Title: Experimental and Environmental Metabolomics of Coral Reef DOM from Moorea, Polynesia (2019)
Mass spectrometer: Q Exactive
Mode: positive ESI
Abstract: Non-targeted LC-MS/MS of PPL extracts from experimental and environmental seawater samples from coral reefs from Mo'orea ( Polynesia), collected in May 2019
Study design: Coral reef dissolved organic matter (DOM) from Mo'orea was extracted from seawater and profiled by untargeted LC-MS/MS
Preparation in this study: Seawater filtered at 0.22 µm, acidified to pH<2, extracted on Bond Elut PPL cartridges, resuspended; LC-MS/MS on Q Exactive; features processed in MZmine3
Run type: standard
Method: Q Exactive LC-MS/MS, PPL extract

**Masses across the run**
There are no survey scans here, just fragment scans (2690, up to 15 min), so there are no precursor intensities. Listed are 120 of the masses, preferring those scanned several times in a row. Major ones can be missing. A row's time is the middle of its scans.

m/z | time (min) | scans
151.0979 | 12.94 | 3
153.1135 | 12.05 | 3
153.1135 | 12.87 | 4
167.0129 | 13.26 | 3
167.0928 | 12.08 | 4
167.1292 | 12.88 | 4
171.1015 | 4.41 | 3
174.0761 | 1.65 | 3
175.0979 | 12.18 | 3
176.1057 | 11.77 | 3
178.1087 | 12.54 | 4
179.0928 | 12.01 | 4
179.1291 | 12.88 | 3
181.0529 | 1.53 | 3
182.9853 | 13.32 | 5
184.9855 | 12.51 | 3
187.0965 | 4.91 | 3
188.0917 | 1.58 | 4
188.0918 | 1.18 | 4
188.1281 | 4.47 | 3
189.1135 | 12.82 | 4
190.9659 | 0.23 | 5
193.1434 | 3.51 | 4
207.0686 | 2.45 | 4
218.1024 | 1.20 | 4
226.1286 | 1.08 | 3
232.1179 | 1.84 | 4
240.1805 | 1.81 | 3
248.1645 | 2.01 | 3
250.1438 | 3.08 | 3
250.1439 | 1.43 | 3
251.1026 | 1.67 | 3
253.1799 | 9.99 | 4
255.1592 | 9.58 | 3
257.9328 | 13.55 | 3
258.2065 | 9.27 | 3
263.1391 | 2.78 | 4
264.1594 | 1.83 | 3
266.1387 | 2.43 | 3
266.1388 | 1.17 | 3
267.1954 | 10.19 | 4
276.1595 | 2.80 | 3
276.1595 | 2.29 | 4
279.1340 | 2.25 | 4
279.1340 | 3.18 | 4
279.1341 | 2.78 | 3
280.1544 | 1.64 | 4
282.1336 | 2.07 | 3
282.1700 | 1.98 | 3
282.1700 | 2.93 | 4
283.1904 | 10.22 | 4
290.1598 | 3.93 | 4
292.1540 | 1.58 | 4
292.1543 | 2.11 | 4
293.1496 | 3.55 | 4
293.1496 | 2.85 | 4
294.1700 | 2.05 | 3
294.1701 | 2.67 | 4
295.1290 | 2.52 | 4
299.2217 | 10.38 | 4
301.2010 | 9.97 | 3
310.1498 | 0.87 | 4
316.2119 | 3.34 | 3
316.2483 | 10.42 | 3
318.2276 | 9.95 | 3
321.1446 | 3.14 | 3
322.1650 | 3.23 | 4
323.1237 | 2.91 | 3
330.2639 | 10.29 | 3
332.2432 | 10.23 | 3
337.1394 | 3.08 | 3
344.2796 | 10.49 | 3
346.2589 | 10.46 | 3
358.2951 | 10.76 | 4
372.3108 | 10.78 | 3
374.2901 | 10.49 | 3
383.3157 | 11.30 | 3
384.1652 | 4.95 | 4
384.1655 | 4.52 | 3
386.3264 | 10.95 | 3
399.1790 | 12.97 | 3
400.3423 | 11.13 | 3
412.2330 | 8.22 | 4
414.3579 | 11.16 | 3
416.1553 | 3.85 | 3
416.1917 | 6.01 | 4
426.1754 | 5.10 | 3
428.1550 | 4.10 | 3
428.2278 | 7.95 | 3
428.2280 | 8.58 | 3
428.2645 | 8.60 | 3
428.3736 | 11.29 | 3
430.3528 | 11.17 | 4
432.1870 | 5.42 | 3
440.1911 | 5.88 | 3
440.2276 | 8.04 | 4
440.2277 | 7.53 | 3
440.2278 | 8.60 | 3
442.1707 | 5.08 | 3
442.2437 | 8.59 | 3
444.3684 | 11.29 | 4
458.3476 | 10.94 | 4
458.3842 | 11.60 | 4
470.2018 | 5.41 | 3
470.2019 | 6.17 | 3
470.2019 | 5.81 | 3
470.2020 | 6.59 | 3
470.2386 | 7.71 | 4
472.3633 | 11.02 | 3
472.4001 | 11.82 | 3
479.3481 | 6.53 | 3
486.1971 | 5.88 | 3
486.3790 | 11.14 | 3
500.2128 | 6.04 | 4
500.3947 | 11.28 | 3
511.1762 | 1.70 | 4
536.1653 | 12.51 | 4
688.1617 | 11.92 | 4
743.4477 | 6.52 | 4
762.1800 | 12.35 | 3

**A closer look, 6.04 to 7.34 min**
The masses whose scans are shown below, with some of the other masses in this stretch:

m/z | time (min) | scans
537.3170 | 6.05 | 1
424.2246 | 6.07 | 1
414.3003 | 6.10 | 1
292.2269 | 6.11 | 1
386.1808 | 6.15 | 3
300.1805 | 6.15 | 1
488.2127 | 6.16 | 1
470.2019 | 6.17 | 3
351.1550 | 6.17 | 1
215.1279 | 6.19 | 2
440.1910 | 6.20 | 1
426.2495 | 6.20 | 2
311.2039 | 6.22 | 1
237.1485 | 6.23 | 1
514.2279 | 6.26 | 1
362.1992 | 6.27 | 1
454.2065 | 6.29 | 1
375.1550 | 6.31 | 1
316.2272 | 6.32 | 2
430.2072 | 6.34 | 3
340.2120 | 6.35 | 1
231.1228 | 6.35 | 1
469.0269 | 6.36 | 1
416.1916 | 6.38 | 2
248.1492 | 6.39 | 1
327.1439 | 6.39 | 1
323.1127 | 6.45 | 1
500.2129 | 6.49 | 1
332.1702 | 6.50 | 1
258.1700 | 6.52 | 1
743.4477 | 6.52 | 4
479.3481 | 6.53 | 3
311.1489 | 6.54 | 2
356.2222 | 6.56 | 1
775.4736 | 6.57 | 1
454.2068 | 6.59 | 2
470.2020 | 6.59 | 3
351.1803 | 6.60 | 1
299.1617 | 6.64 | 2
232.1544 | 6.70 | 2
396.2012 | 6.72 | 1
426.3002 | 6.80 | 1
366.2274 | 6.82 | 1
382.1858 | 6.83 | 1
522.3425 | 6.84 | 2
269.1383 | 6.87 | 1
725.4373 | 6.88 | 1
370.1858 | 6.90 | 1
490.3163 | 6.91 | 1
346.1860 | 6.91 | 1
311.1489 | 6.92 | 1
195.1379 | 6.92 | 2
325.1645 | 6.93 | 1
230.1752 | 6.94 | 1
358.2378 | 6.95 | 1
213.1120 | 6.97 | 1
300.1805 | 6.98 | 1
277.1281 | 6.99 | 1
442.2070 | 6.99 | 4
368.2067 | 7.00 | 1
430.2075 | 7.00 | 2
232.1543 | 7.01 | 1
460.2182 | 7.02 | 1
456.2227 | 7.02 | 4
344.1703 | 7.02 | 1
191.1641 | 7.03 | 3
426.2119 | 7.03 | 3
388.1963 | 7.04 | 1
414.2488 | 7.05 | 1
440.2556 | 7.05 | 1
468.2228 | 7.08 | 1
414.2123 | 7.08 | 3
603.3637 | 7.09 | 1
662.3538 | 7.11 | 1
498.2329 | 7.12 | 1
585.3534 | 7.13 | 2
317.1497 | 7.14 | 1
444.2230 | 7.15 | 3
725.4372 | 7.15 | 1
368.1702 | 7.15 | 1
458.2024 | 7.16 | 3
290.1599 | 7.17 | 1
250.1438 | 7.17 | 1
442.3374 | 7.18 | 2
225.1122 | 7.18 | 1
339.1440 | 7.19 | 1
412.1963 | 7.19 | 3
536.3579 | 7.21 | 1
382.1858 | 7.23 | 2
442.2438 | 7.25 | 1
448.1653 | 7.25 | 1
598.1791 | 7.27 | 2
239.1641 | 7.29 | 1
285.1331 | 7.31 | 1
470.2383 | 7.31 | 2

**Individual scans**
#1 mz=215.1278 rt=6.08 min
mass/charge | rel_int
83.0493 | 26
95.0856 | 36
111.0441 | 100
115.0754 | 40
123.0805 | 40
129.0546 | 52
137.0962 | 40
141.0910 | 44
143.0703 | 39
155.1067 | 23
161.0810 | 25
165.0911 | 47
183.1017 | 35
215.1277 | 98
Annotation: Ion formula C11H19O4+; adduct and structure open.
Fragment ions:
  m/z 215.1277 C11H19O4+ (precursor)
  m/z 183.1017 C10H15O3+ loss of CH4O
  m/z 165.0911 C10H13O2+
  m/z 161.0810 C7H13O4+ loss of C4H6
  m/z 155.1067 C9H15O2+ loss of C2H4O2
  m/z 143.0703 C7H11O3+ loss of C4H8O
  m/z 141.0910 C8H13O2+ loss of C3H6O2
  m/z 137.0962 C9H13O+ loss of C2H6O3
  m/z 129.0546 C6H9O3+ loss of C5H10O
  m/z 123.0805 C8H11O+ loss of C3H8O3
  m/z 115.0754 C6H11O2+ loss of C5H8O2
  m/z 111.0441 C6H7O2+ loss of C5H12O2
  m/z 95.0856 C7H11+ loss of C4H8O4
  m/z 83.0493 C5H7O+ loss of C6H12O3

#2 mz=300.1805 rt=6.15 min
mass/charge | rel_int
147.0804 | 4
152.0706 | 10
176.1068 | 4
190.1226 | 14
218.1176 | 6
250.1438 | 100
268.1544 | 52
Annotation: Ion formula C15H26NO5+; adduct and structure open.
Fragment ions:
  m/z 268.1544 C14H22NO4+ loss of CH4O
  m/z 250.1438 C14H20NO3+
  m/z 218.1176 C13H16NO2+
  m/z 190.1226 C12H16NO+
  m/z 152.0706 C8H10NO2+ loss of C7H16O3
  m/z 147.0804 C10H11O+

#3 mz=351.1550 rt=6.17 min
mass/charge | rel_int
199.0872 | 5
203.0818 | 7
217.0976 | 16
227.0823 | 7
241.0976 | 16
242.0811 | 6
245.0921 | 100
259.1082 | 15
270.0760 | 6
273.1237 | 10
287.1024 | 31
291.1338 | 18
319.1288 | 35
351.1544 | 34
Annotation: Ion formula C17H23N2O6+; adduct and structure open.
Fragment ions:
  m/z 351.1544 C17H23N2O6+ (precursor)
  m/z 319.1288 C16H19N2O5+ loss of CH4O
  m/z 291.1338 C15H19N2O4+ loss of C2H4O2
  m/z 287.1024 C15H15N2O4+
  m/z 273.1237 C15H17N2O3+ loss of C2H6O3
  m/z 270.0760 C15H12NO4+
  m/z 259.1082 C14H15N2O3+ loss of C3H8O3
  m/z 245.0921 C13H13N2O3+ loss of C4H10O3
  m/z 242.0811 C14H12NO3+
  m/z 241.0976 C14H13N2O2+
  m/z 217.0976 C12H13N2O2+ loss of C5H10O4
  m/z 203.0818 C11H11N2O2+ loss of C6H12O4
  m/z 199.0872 C12H11N2O+ loss of C5H12O5

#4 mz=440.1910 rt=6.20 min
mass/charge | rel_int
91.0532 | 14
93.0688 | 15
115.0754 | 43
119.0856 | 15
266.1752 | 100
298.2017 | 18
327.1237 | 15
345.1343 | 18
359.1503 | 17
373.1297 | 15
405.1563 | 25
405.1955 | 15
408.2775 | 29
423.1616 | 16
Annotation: Ion formula C21H30NO9+; adduct and structure open.
Fragment ions:
  m/z 345.1343 C19H21O6+
  m/z 327.1237 C19H19O5+
  m/z 266.1752 C15H24NO3+ loss of C6H6O6
  m/z 119.0856 C9H11+
  m/z 115.0754 C6H11O2+

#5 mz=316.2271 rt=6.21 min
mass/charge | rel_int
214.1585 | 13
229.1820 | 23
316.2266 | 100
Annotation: Ion formula C20H30NO2+; adduct and structure open.
Fragment ions:
  m/z 316.2266 C20H30NO2+ (precursor)
  m/z 229.1820 C16H23N+•
  m/z 214.1585 C15H20N+ loss of C5H10O2

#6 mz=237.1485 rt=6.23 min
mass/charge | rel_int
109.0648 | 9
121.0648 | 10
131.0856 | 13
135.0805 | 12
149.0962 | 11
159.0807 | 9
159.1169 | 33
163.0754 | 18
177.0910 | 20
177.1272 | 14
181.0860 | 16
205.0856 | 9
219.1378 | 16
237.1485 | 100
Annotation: Ion C14H21O3+, likely [M+H]+ of C14H20O3; structure open.
Fragment ions:
  m/z 237.1485 C14H21O3+ (precursor)
  m/z 219.1378 C14H19O2+ loss of H2O
  m/z 181.0860 C10H13O3+ loss of C4H8
  m/z 177.1272 C12H17O+ loss of C2H4O2
  m/z 177.0910 C11H13O2+ loss of C3H8O
  m/z 163.0754 C10H11O2+ loss of C4H10O
  m/z 159.1169 C12H15+ loss of C2H6O3
  m/z 159.0807 C11H11O+
  m/z 149.0962 C10H13O+ loss of C4H8O2
  m/z 135.0805 C9H11O+ loss of C5H10O2
  m/z 131.0856 C10H11+ loss of C4H10O3
  m/z 121.0648 C8H9O+ loss of C6H12O2
  m/z 109.0648 C7H9O+ loss of C7H12O2

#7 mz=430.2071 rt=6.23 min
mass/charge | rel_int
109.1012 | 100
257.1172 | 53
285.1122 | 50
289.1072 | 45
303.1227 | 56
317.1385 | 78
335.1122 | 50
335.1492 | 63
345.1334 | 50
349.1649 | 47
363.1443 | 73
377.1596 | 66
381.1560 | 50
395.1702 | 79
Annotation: Ion C20H32NO9+, likely [M+NH4]+ of C20H28O9; structure open.
Fragment ions:
  m/z 395.1702 C20H27O8+ loss of H2O + NH3
  m/z 377.1596 C20H25O7+ loss of 2 H2O + NH3
  m/z 363.1443 C19H23O7+
  m/z 349.1649 C19H25O6+
  m/z 345.1334 C19H21O6+
  m/z 335.1492 C18H23O6+
  m/z 335.1122 C17H19O7+
  m/z 317.1385 C18H21O5+
  m/z 303.1227 C17H19O5+
  m/z 285.1122 C17H17O4+
  m/z 109.1012 C8H13+

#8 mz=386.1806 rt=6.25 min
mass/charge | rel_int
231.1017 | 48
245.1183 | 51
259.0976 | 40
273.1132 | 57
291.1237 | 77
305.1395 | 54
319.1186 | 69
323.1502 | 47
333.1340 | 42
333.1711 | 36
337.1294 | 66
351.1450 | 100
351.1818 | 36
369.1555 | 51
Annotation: Ion C18H28NO8+, likely [M+NH4]+ of C18H24O8; structure open.
Fragment ions:
  m/z 369.1555 C18H25O8+ loss of NH3
  m/z 351.1450 C18H23O7+ loss of H2O + NH3
  m/z 333.1340 C18H21O6+ loss of 2 H2O + NH3
  m/z 319.1186 C17H19O6+
  m/z 305.1395 C17H21O5+
  m/z 291.1237 C16H19O5+
  m/z 273.1132 C16H17O4+
  m/z 259.0976 C15H15O4+
  m/z 245.1183 C15H17O3+

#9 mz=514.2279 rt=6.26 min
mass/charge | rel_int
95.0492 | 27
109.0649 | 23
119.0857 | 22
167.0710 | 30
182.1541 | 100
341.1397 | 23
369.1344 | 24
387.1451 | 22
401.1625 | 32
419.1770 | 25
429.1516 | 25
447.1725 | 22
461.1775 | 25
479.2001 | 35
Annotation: Ion formula C24H36NO11+; adduct and structure open.
Fragment ions:
  m/z 447.1725 C19H29NO11+•
  m/z 387.1451 C21H23O7+
  m/z 369.1344 C21H21O6+
  m/z 182.1541 C11H20NO+
  m/z 167.0710 C9H11O3+
  m/z 119.0857 C9H11+
  m/z 109.0649 C7H9O+
  m/z 95.0492 C6H7O+

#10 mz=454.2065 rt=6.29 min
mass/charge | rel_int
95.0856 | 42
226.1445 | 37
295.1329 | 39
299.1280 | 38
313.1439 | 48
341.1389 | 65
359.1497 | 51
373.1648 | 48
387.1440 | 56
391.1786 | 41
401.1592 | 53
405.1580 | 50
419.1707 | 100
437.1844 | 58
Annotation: Ion formula C22H32NO9+; adduct and structure open.
Fragment ions:
  m/z 419.1707 C22H27O8+ loss of H2O + NH3
  m/z 401.1592 C22H25O7+ loss of 2 H2O + NH3
  m/z 387.1440 C21H23O7+
  m/z 373.1648 C21H25O6+
  m/z 359.1497 C20H23O6+
  m/z 341.1389 C20H21O5+
  m/z 313.1439 C19H21O4+
  m/z 295.1329 C19H19O3+
  m/z 226.1445 C12H20NO3+
  m/z 95.0856 C7H11+

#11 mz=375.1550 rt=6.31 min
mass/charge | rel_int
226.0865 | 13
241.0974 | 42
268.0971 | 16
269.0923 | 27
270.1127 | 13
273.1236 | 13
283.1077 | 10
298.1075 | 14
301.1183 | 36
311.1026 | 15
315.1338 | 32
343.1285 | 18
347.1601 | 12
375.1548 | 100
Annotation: Ion C19H23N2O6+, likely [M+H]+ of C19H22N2O6; structure open.
Fragment ions:
  m/z 375.1548 C19H23N2O6+ (precursor)
  m/z 347.1601 C18H23N2O5+ loss of CO
  m/z 343.1285 C18H19N2O5+ loss of CH4O
  m/z 315.1338 C17H19N2O4+ loss of C2H4O2
  m/z 311.1026 C17H15N2O4+
  m/z 301.1183 C16H17N2O4+ loss of C3H6O2
  m/z 298.1075 C17H16NO4+ loss of C2H7NO2
  m/z 283.1077 C16H15N2O3+ loss of C3H8O3
  m/z 273.1236 C15H17N2O3+ loss of C4H6O3
  m/z 270.1127 C16H16NO3+ loss of C3H7NO3
  m/z 269.0923 C15H13N2O3+ loss of C4H10O3
  m/z 268.0971 C16H14NO3+ loss of C3H9NO3
  m/z 241.0974 C14H13N2O2+ loss of C5H10O4
  m/z 226.0865 C14H12NO2+ loss of C5H11NO4

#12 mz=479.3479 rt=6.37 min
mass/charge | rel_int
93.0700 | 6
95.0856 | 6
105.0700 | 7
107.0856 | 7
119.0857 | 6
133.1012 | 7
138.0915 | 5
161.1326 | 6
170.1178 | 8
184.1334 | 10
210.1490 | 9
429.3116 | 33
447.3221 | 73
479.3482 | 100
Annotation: Ion C27H47N2O5+, likely [M+H]+ of C27H46N2O5; structure open.
Fragment ions:
  m/z 479.3482 C27H47N2O5+ (precursor)
  m/z 447.3221 C26H43N2O4+ loss of CH4O
  m/z 429.3116 C26H41N2O3+
  m/z 210.1490 C12H20NO2+
  m/z 184.1334 C10H18NO2+
  m/z 170.1178 C9H16NO2+
  m/z 161.1326 C12H17+
  m/z 138.0915 C8H12NO+
  m/z 133.1012 C10H13+
  m/z 119.0857 C9H11+
  m/z 107.0856 C8H11+
  m/z 105.0700 C8H9+
  m/z 95.0856 C7H11+
  m/z 93.0700 C7H9+

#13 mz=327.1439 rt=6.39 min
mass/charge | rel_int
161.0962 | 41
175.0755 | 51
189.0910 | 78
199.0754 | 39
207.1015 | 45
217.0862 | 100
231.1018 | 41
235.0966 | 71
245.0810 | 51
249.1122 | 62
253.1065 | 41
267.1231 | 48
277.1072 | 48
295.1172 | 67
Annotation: Ion formula C16H23O7+; adduct and structure open.
Fragment ions:
  m/z 295.1172 C15H19O6+ loss of CH4O
  m/z 277.1072 C15H17O5+
  m/z 267.1231 C14H19O5+ loss of C2H4O2
  m/z 253.1065 C13H17O5+ loss of C3H6O2
  m/z 249.1122 C14H17O4+ loss of C2H6O3
  m/z 245.0810 C14H13O4+
  m/z 235.0966 C13H15O4+ loss of C3H8O3
  m/z 231.1018 C14H15O3+
  m/z 217.0862 C13H13O3+
  m/z 207.1015 C12H15O3+ loss of C4H8O4
  m/z 199.0754 C13H11O2+
  m/z 189.0910 C12H13O2+ loss of C4H10O5
  m/z 175.0755 C11H11O2+ loss of C5H12O5
  m/z 161.0962 C11H13O+ loss of C5H10O6

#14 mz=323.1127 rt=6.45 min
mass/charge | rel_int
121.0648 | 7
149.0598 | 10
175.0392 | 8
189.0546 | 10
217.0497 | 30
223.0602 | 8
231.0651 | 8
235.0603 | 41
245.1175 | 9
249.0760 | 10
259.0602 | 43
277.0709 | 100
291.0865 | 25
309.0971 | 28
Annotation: Ion formula C16H19O7+; adduct and structure open.
Fragment ions:
  m/z 309.0971 C15H17O7+ loss of CH2
  m/z 291.0865 C15H15O6+ loss of CH4O
  m/z 277.0709 C14H13O6+ loss of C2H6O
  m/z 259.0602 C14H11O5+
  m/z 249.0760 C13H13O5+ loss of C3H6O2
  m/z 245.1175 C15H17O3+ loss of CH2O4
  m/z 235.0603 C12H11O5+ loss of C4H8O2
  m/z 231.0651 C13H11O4+ loss of C3H8O3
  m/z 223.0602 C11H11O5+ loss of C5H8O2
  m/z 217.0497 C12H9O4+ loss of C4H10O3
  m/z 189.0546 C11H9O3+ loss of C5H10O4
  m/z 175.0392 C10H7O3+ loss of C6H12O4
  m/z 149.0598 C9H9O2+ loss of C7H10O5
  m/z 121.0648 C8H9O+

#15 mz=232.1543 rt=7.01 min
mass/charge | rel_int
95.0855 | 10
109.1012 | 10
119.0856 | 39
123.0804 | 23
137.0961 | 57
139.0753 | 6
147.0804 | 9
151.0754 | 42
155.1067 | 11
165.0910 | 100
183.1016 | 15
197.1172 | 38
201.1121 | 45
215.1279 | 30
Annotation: Ion formula C11H22NO4+; adduct and structure open.
Fragment ions:
  m/z 215.1279 C11H19O4+ loss of NH3
  m/z 201.1121 C10H17O4+ loss of CH5N
  m/z 197.1172 C11H17O3+ loss of H2O + NH3
  m/z 183.1016 C10H15O3+
  m/z 165.0910 C10H13O2+
  m/z 155.1067 C9H15O2+ loss of C2H7NO2
  m/z 151.0754 C9H11O2+
  m/z 147.0804 C10H11O+
  m/z 139.0753 C8H11O2+
  m/z 137.0961 C9H13O+
  m/z 123.0804 C8H11O+
  m/z 119.0856 C9H11+
  m/z 109.1012 C8H13+ loss of C3H9NO4
  m/z 95.0855 C7H11+ loss of C4H11NO4

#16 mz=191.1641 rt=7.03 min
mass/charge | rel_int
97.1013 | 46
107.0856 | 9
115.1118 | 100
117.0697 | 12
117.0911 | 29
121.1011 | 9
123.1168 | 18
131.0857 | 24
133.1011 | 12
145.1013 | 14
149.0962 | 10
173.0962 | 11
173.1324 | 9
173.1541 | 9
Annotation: Ion C10H23O3+, likely [M+H]+ of C10H22O3; structure open. Class: Organooxygen compounds.
Structure candidates for C10H22O3 [M+H]+, most likely first:
  1-(1-butoxypropan-2-yloxy)propan-2-ol, CCCCOCC(C)OCC(C)O, p=21%
  something else, p=79%
Fragment ions:
  m/z 173.1541 C10H21O2+ loss of H2O
  m/z 123.1168 C9H15+
  m/z 121.1011 C9H13+
  m/z 117.0911 C6H13O2+ loss of C4H10O
  m/z 115.1118 C7H15O+ loss of C3H8O2
  m/z 107.0856 C8H11+
  m/z 97.1013 C7H13+

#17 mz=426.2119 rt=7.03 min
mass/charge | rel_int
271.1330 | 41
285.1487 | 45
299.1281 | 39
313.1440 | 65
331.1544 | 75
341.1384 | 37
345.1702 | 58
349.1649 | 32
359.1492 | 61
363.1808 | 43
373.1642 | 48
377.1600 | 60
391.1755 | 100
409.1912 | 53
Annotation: Ion C21H32NO8+, likely [M+NH4]+ of C21H28O8; structure open.
Fragment ions:
  m/z 391.1755 C21H27O7+ loss of H2O + NH3
  m/z 377.1600 C20H25O7+
  m/z 373.1642 C21H25O6+ loss of 2 H2O + NH3
  m/z 363.1808 C20H27O6+ loss of CH5NO2
  m/z 359.1492 C20H23O6+
  m/z 349.1649 C19H25O6+ loss of C2H7NO2
  m/z 345.1702 C20H25O5+
  m/z 341.1384 C20H21O5+
  m/z 331.1544 C19H23O5+
  m/z 313.1440 C19H21O4+
  m/z 299.1281 C18H19O4+
  m/z 285.1487 C18H21O3+

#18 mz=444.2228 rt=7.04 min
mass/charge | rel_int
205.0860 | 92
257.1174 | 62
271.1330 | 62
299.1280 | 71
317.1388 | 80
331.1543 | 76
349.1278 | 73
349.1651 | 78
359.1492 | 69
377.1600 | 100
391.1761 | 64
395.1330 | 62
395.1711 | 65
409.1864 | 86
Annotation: Ion C21H34NO9+, likely [M+NH4]+ of C21H30O9; structure open.
Fragment ions:
  m/z 409.1864 C21H29O8+ loss of H2O + NH3
  m/z 395.1711 C20H27O8+
  m/z 391.1761 C21H27O7+ loss of 2 H2O + NH3
  m/z 377.1600 C20H25O7+
  m/z 359.1492 C20H23O6+
  m/z 349.1651 C19H25O6+
  m/z 349.1278 C18H21O7+
  m/z 331.1543 C19H23O5+
  m/z 317.1388 C18H21O5+
  m/z 299.1280 C18H19O4+
  m/z 205.0860 C12H13O3+

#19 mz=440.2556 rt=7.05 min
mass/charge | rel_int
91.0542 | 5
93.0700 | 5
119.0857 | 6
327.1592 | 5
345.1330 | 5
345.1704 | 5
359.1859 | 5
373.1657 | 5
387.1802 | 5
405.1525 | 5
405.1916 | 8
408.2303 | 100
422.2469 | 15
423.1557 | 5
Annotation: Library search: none. Formula candidates: C23H39NO5P+, score 0.82. Top candidate: [M+H]+ of C23H38NO5P. Assuming C23H39NO5P+: fragments: 422.2469 C23H37NO4P+, 408.2303 C22H35NO4P+, 119.0857 C9H11+, 93.0700 C7H9+, 91.0542 C7H7+. Mass differences fit CH4O to 408.2303.

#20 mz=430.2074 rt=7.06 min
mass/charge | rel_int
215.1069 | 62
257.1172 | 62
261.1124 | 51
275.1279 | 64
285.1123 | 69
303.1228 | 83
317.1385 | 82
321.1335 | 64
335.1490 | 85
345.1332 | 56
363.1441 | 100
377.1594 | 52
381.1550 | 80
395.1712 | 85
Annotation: Ion C20H32NO9+, likely [M+NH4]+ of C20H28O9; structure open.
Fragment ions:
  m/z 395.1712 C20H27O8+ loss of H2O + NH3
  m/z 381.1550 C19H25O8+
  m/z 377.1594 C20H25O7+ loss of 2 H2O + NH3
  m/z 363.1441 C19H23O7+
  m/z 345.1332 C19H21O6+
  m/z 335.1490 C18H23O6+
  m/z 321.1335 C17H21O6+
  m/z 317.1385 C18H21O5+
  m/z 303.1228 C17H19O5+
  m/z 285.1123 C17H17O4+
  m/z 215.1069 C14H15O2+

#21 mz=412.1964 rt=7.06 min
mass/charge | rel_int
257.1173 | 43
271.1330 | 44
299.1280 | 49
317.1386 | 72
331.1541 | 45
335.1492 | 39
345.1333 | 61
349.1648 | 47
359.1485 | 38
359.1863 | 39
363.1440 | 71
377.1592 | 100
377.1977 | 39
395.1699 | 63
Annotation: Ion C20H30NO8+, likely [M+NH4]+ of C20H26O8; structure open.
Fragment ions:
  m/z 395.1699 C20H27O8+ loss of NH3
  m/z 377.1592 C20H25O7+ loss of H2O + NH3
  m/z 363.1440 C19H23O7+
  m/z 359.1485 C20H23O6+ loss of 2 H2O + NH3
  m/z 349.1648 C19H25O6+ loss of CH5NO2
  m/z 345.1333 C19H21O6+
  m/z 335.1492 C18H23O6+ loss of C2H7NO2
  m/z 331.1541 C19H23O5+
  m/z 317.1386 C18H21O5+
  m/z 299.1280 C18H19O4+
  m/z 271.1330 C17H19O3+

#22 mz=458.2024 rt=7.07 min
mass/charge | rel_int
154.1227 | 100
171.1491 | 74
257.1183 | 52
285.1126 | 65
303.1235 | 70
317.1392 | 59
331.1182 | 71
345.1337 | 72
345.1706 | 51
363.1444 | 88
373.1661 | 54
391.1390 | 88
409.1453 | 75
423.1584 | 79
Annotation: Ion formula C21H32NO10+; adduct and structure open.
Fragment ions:
  m/z 391.1390 C20H23O8+
  m/z 363.1444 C19H23O7+
  m/z 345.1706 C20H25O5+
  m/z 345.1337 C19H21O6+
  m/z 331.1182 C18H19O6+
  m/z 317.1392 C18H21O5+
  m/z 154.1227 C9H16NO+

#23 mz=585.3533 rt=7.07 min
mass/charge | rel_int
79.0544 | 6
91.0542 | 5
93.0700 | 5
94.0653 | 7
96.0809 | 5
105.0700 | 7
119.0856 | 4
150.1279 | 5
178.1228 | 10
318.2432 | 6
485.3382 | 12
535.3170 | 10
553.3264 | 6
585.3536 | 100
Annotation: Ion C33H49N2O7+, likely [M+H]+ of C33H48N2O7; structure open.
Fragment ions:
  m/z 585.3536 C33H49N2O7+ (precursor)
  m/z 553.3264 C32H45N2O6+ loss of CH4O
  m/z 535.3170 C32H43N2O5+
  m/z 485.3382 C29H45N2O4+ loss of C4H4O3
  m/z 318.2432 C20H32NO2+
  m/z 178.1228 C11H16NO+
  m/z 150.1279 C10H16N+
  m/z 119.0856 C9H11+
  m/z 105.0700 C8H9+
  m/z 96.0809 C6H10N+
  m/z 94.0653 C6H8N+
  m/z 93.0700 C7H9+
  m/z 91.0542 C7H7+
  m/z 79.0544 C6H7+

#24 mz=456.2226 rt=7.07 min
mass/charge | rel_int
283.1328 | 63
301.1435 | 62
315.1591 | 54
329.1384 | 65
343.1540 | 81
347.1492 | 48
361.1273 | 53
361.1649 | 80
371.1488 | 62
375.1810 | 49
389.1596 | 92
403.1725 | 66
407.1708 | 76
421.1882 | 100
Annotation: Ion C22H34NO9+, likely [M+NH4]+ of C22H30O9; structure open.
Fragment ions:
  m/z 407.1708 C21H27O8+
  m/z 389.1596 C21H25O7+
  m/z 375.1810 C21H27O6+
  m/z 371.1488 C21H23O6+
  m/z 361.1649 C20H25O6+
  m/z 361.1273 C19H21O7+
  m/z 347.1492 C19H23O6+
  m/z 343.1540 C20H23O5+
  m/z 329.1384 C19H21O5+
  m/z 315.1591 C19H23O4+

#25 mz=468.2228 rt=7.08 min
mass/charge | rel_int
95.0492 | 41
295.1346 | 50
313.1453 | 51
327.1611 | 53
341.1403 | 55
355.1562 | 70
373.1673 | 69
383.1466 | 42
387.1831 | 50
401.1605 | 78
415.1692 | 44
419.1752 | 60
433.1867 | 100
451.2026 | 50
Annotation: Ion formula C23H34NO9+; adduct and structure open. A better scan would help confirm this.

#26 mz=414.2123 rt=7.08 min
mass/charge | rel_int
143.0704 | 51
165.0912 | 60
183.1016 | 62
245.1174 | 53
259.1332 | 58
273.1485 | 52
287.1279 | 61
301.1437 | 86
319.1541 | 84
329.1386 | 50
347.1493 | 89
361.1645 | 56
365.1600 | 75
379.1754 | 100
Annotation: Ion C20H32NO8+, likely [M+NH4]+ of C20H28O8; structure open.
Fragment ions:
  m/z 379.1754 C20H27O7+ loss of H2O + NH3
  m/z 365.1600 C19H25O7+
  m/z 361.1645 C20H25O6+ loss of 2 H2O + NH3
  m/z 347.1493 C19H23O6+
  m/z 329.1386 C19H21O5+
  m/z 319.1541 C18H23O5+
  m/z 301.1437 C18H21O4+
  m/z 287.1279 C17H19O4+
  m/z 273.1485 C17H21O3+
  m/z 183.1016 C10H15O3+
  m/z 165.0912 C10H13O2+
  m/z 143.0704 C7H11O3+

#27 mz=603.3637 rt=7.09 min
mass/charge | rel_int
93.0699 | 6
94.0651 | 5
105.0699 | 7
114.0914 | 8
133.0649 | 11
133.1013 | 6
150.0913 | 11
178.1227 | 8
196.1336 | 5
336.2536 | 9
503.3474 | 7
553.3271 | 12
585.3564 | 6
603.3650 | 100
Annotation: Best ion formula, uncertain: C33H51N2O8+.
Fragment ions:
  m/z 603.3650 C33H51N2O8+ (precursor)
  m/z 553.3271 C32H45N2O6+
  m/z 503.3474 C29H47N2O5+ loss of C4H4O3
  m/z 336.2536 C20H34NO3+
  m/z 196.1336 C11H18NO2+
  m/z 178.1227 C11H16NO+
  m/z 150.0913 C9H12NO+
  m/z 133.1013 C10H13+
  m/z 133.0649 C9H9O+
  m/z 114.0914 C6H12NO+
  m/z 105.0699 C8H9+
  m/z 94.0651 C6H8N+
  m/z 93.0699 C7H9+

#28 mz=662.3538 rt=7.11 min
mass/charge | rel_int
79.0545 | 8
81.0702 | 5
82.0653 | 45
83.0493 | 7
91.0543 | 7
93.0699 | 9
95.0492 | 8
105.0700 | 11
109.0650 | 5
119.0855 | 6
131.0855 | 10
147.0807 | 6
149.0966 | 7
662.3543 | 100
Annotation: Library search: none. Formula candidates: C35H52NO11+, score 0.75. Assuming C35H52NO11+: fragment formulas: 149.0966 C10H13O+, 147.0807 C10H11O+, 131.0855 C10H11+, 119.0855 C9H11+, 109.0650 C7H9O+, 105.0700 C8H9+, 95.0492 C6H7O+, 93.0699 C7H9+, 91.0543 C7H7+, 83.0493 C5H7O+, 81.0702 C6H9+, 79.0545 C6H7+.

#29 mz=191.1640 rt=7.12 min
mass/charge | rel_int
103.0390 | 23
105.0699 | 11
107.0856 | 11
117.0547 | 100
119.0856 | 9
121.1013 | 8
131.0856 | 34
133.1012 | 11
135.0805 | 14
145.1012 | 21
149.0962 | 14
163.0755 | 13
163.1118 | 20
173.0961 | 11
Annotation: Best ion formula, uncertain: C10H23O3+. Some main peaks are unassigned, so the spectrum may be mixed.

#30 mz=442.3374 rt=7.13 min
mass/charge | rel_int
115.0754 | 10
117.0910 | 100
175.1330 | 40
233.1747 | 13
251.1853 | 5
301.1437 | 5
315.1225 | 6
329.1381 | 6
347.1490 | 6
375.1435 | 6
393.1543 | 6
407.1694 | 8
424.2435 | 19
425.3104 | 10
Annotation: [M+NH4]+ of C21H44O8; a weak lead is PPG (7), CC(O)COC(C)COC(C)COC(C)COC(C)COC(C)COC(C)CO or something close to it. A better scan would help confirm this.
Structure candidates for C21H44O8 [M+NH4]+, most likely first:
  PPG (7), CC(O)COC(C)COC(C)COC(C)COC(C)COC(C)COC(C)CO, p=7%
  OCCCOCCCOCCCOCCCOCCCOCCCOCCCO, p=3%
  something else, p=90%
Fragment ions:
  m/z 425.3104 C21H45O8+ loss of NH3
  m/z 251.1853 C12H27O5+ loss of C9H21NO3
  m/z 233.1747 C12H25O4+
  m/z 175.1330 C9H19O3+
  m/z 117.0910 C6H13O2+
  m/z 115.0754 C6H11O2+

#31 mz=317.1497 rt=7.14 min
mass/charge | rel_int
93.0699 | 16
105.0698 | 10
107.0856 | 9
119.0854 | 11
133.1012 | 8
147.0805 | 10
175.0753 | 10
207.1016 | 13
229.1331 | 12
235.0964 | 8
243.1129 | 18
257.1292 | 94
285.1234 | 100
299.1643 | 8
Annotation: Ion C17H21N2O4+, likely [M+H]+ of C17H20N2O4; structure open.
Fragment ions:
  m/z 285.1234 C16H17N2O3+ loss of CH4O
  m/z 257.1292 C15H17N2O2+ loss of C2H4O2
  m/z 243.1129 C14H15N2O2+ loss of C3H6O2
  m/z 235.0964 C13H15O4+ loss of C4H6N2
  m/z 229.1331 C14H17N2O+ loss of C3H4O3
  m/z 207.1016 C12H15O3+ loss of C5H6N2O
  m/z 175.0753 C11H11O2+ loss of C6H10N2O2
  m/z 147.0805 C10H11O+ loss of C7H10N2O3
  m/z 133.1012 C10H13+ loss of C7H8N2O4
  m/z 119.0854 C9H11+ loss of C8H10N2O4
  m/z 107.0856 C8H11+
  m/z 105.0698 C8H9+
  m/z 93.0699 C7H9+

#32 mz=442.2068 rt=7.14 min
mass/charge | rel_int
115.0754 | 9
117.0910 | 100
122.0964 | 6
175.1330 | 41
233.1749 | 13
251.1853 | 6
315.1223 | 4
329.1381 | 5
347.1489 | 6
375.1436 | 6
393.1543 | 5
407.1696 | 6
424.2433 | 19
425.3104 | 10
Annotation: Ion C21H32NO9+, likely [M+NH4]+ of C21H28O9; structure open.
Fragment ions:
  m/z 407.1696 C21H27O8+ loss of H2O + NH3
  m/z 393.1543 C20H25O8+
  m/z 375.1436 C20H23O7+
  m/z 347.1489 C19H23O6+
  m/z 329.1381 C19H21O5+
  m/z 315.1223 C18H19O5+
  m/z 251.1853 C12H27O5+ loss of C9H5NO4
  m/z 233.1749 C12H25O4+
  m/z 175.1330 C9H19O3+
  m/z 117.0910 C6H13O2+
  m/z 115.0754 C6H11O2+

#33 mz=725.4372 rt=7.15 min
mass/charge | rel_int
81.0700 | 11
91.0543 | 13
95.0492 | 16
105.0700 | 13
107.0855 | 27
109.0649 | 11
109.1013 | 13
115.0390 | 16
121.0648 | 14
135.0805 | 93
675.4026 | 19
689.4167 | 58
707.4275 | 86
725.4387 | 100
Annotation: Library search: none. Formula candidates: C41H61N2O9+, score 0.68. Top candidate: [M+H]+ of C41H60N2O9. Assuming C41H61N2O9+: assigned ions: 707.4275 C41H59N2O8+, 689.4167 C41H57N2O7+, 675.4026 C40H55N2O7+, 135.0805 C9H11O+, 121.0648 C8H9O+, 115.0390 C5H7O3+, 109.1013 C8H13+, 109.0649 C7H9O+, 107.0855 C8H11+, 105.0700 C8H9+, 95.0492 C6H7O+, 91.0543 C7H7+, 81.0700 C6H9+. Mass differences fit H2O to 707.4275, 2 H2O to 689.4167.

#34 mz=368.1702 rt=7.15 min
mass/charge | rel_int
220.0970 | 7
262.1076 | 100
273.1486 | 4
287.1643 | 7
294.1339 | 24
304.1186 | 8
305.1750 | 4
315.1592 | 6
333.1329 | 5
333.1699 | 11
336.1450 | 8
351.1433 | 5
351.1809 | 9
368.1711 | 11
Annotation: Best ion formula, uncertain: C18H26NO7+.
Fragment ions:
  m/z 368.1711 C18H26NO7+ (precursor)
  m/z 351.1433 C18H23O7+ loss of NH3
  m/z 336.1450 C17H22NO6+ loss of CH4O
  m/z 333.1329 C18H21O6+ loss of H2O + NH3
  m/z 304.1186 C16H18NO5+
  m/z 294.1339 C15H20NO5+ loss of C3H6O2
  m/z 273.1486 C17H21O3+ loss of CH5NO4
  m/z 262.1076 C14H16NO4+ loss of C4H10O3
  m/z 220.0970 C12H14NO3+ loss of C6H12O4

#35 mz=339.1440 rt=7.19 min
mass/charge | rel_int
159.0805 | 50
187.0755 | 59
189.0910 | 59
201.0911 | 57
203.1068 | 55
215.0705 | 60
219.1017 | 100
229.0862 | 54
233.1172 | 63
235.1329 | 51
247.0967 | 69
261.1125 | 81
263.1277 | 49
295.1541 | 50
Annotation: Ion C17H23O7+, likely [M+H]+ of C17H22O7; structure open.
Fragment ions:
  m/z 295.1541 C16H23O5+ loss of CO2
  m/z 263.1277 C15H19O4+ loss of C2H4O3
  m/z 261.1125 C15H17O4+ loss of C2H6O3
  m/z 247.0967 C14H15O4+ loss of C3H8O3
  m/z 235.1329 C14H19O3+ loss of C3H4O4
  m/z 233.1172 C14H17O3+ loss of C3H6O4
  m/z 229.0862 C14H13O3+
  m/z 219.1017 C13H15O3+ loss of C4H8O4
  m/z 203.1068 C13H15O2+ loss of C4H8O5
  m/z 201.0911 C13H13O2+ loss of C4H10O5
  m/z 189.0910 C12H13O2+ loss of C5H10O5
  m/z 187.0755 C12H11O2+ loss of C5H12O5
  m/z 159.0805 C11H11O+ loss of C6H12O6

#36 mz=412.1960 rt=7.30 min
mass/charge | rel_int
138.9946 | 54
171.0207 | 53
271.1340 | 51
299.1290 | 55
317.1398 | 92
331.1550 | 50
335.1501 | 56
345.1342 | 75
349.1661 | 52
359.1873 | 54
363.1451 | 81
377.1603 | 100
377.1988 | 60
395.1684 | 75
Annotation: Ion C20H30NO8+, likely [M+NH4]+ of C20H26O8; structure open.

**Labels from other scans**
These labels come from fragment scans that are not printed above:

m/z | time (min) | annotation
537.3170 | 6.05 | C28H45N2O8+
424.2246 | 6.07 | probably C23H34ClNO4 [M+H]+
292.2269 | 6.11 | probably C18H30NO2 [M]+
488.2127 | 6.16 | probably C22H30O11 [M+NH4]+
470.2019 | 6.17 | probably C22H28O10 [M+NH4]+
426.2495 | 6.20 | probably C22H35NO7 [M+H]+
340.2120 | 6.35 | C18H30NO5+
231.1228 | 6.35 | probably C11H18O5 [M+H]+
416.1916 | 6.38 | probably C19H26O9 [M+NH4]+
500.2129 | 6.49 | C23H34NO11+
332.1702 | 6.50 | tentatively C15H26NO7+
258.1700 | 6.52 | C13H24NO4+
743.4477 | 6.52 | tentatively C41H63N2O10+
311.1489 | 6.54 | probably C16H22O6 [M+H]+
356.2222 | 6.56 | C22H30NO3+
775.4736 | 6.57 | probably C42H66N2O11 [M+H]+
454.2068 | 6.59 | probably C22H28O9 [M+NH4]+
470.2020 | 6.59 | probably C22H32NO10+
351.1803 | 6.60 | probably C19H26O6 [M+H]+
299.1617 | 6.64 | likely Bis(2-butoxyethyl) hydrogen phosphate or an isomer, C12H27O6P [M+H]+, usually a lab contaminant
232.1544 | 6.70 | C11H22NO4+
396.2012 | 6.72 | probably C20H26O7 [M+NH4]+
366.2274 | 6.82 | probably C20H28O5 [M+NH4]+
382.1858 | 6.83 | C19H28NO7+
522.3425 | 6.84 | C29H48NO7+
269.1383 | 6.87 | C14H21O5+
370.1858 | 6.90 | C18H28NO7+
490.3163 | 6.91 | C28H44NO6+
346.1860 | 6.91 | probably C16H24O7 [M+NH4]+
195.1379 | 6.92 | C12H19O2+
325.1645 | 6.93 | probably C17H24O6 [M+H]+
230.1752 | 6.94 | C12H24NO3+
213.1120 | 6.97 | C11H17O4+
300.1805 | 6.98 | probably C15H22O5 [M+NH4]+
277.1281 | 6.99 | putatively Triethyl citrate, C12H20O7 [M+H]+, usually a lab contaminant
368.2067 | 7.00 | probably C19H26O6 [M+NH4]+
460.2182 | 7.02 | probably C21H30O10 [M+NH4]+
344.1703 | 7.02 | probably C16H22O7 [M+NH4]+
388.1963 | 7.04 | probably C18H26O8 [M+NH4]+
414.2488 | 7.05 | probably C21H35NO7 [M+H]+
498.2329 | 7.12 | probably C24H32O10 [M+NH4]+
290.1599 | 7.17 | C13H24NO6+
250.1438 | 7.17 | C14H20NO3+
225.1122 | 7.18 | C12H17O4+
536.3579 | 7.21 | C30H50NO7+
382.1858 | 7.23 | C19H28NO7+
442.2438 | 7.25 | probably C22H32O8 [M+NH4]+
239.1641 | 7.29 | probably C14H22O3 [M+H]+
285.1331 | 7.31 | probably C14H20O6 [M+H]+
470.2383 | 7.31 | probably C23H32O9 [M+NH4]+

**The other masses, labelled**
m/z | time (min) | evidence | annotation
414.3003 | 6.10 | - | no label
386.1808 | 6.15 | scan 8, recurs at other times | probably C18H24O8 [M+NH4]+ (perhaps background, or a peak's tail)
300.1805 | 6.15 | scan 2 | C15H26NO5+
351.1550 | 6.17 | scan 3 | C17H23N2O6+
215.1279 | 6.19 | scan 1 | C11H19O4+
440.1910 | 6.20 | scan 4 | C21H30NO9+
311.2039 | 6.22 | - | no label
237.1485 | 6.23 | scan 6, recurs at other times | probably C14H20O3 [M+H]+ (perhaps background, or a peak's tail)
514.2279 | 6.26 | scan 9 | C24H36NO11+
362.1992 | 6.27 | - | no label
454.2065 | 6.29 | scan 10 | C22H32NO9+
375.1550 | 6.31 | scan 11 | probably C19H22N2O6 [M+H]+
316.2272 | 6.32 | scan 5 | C20H30NO2+
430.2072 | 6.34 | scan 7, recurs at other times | probably C20H28O9 [M+NH4]+ (perhaps background, or a peak's tail)
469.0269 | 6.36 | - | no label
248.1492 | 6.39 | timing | probably [M+NH4]+ of the molecule that gives 231.1228 (C11H18O5)
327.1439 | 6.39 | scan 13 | C16H23O7+
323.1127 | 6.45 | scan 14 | C16H19O7+
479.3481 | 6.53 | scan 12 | probably C27H46N2O5 [M+H]+
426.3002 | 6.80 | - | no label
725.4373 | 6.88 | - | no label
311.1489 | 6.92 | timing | probably [M+H-H2O]+ of the molecule that gives 346.1860 (C16H24O7)
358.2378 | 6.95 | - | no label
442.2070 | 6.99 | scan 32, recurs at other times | probably C21H28O9 [M+NH4]+ (perhaps background, or a peak's tail)
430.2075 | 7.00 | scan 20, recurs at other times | probably C20H28O9 [M+NH4]+ (perhaps background, or a peak's tail)
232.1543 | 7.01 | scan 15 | C11H22NO4+
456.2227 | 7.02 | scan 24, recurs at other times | probably C22H30O9 [M+NH4]+ (perhaps background, or a peak's tail)
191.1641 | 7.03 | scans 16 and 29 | probably C10H22O3 [M+H]+
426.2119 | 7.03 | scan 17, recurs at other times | probably C21H28O8 [M+NH4]+ (perhaps background, or a peak's tail)
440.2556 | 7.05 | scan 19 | no label
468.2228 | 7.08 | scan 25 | probably C23H34NO9+
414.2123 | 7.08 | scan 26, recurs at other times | probably C20H28O8 [M+NH4]+ (perhaps background, or a peak's tail)
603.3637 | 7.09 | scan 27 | tentatively C33H51N2O8+
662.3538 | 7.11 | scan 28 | no label
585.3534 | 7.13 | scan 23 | probably C33H48N2O7 [M+H]+
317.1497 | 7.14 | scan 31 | probably C17H20N2O4 [M+H]+
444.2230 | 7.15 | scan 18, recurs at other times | probably C21H30O9 [M+NH4]+ (perhaps background, or a peak's tail)
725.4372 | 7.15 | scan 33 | no label
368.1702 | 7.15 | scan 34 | tentatively C18H26NO7+
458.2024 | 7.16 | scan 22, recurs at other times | C21H32NO10+ (perhaps background, or a peak's tail)
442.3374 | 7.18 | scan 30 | tentatively PPG (7) or an isomer, C21H44O8 [M+NH4]+, usually a lab contaminant
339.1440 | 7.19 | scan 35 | probably C17H22O7 [M+H]+
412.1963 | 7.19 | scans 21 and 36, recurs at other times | probably C20H26O8 [M+NH4]+ (perhaps background, or a peak's tail)
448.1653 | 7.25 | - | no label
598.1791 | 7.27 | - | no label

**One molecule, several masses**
- At 6.35 min, 2 masses probably come from one molecule, C11H18O5: 231.1228 [M+H]+ and 248.1492 [M+NH4]+.
- At 6.91 min, 2 masses probably come from one molecule, C16H24O7: 346.1860 [M+NH4]+ and 311.1489 [M+H-H2O]+.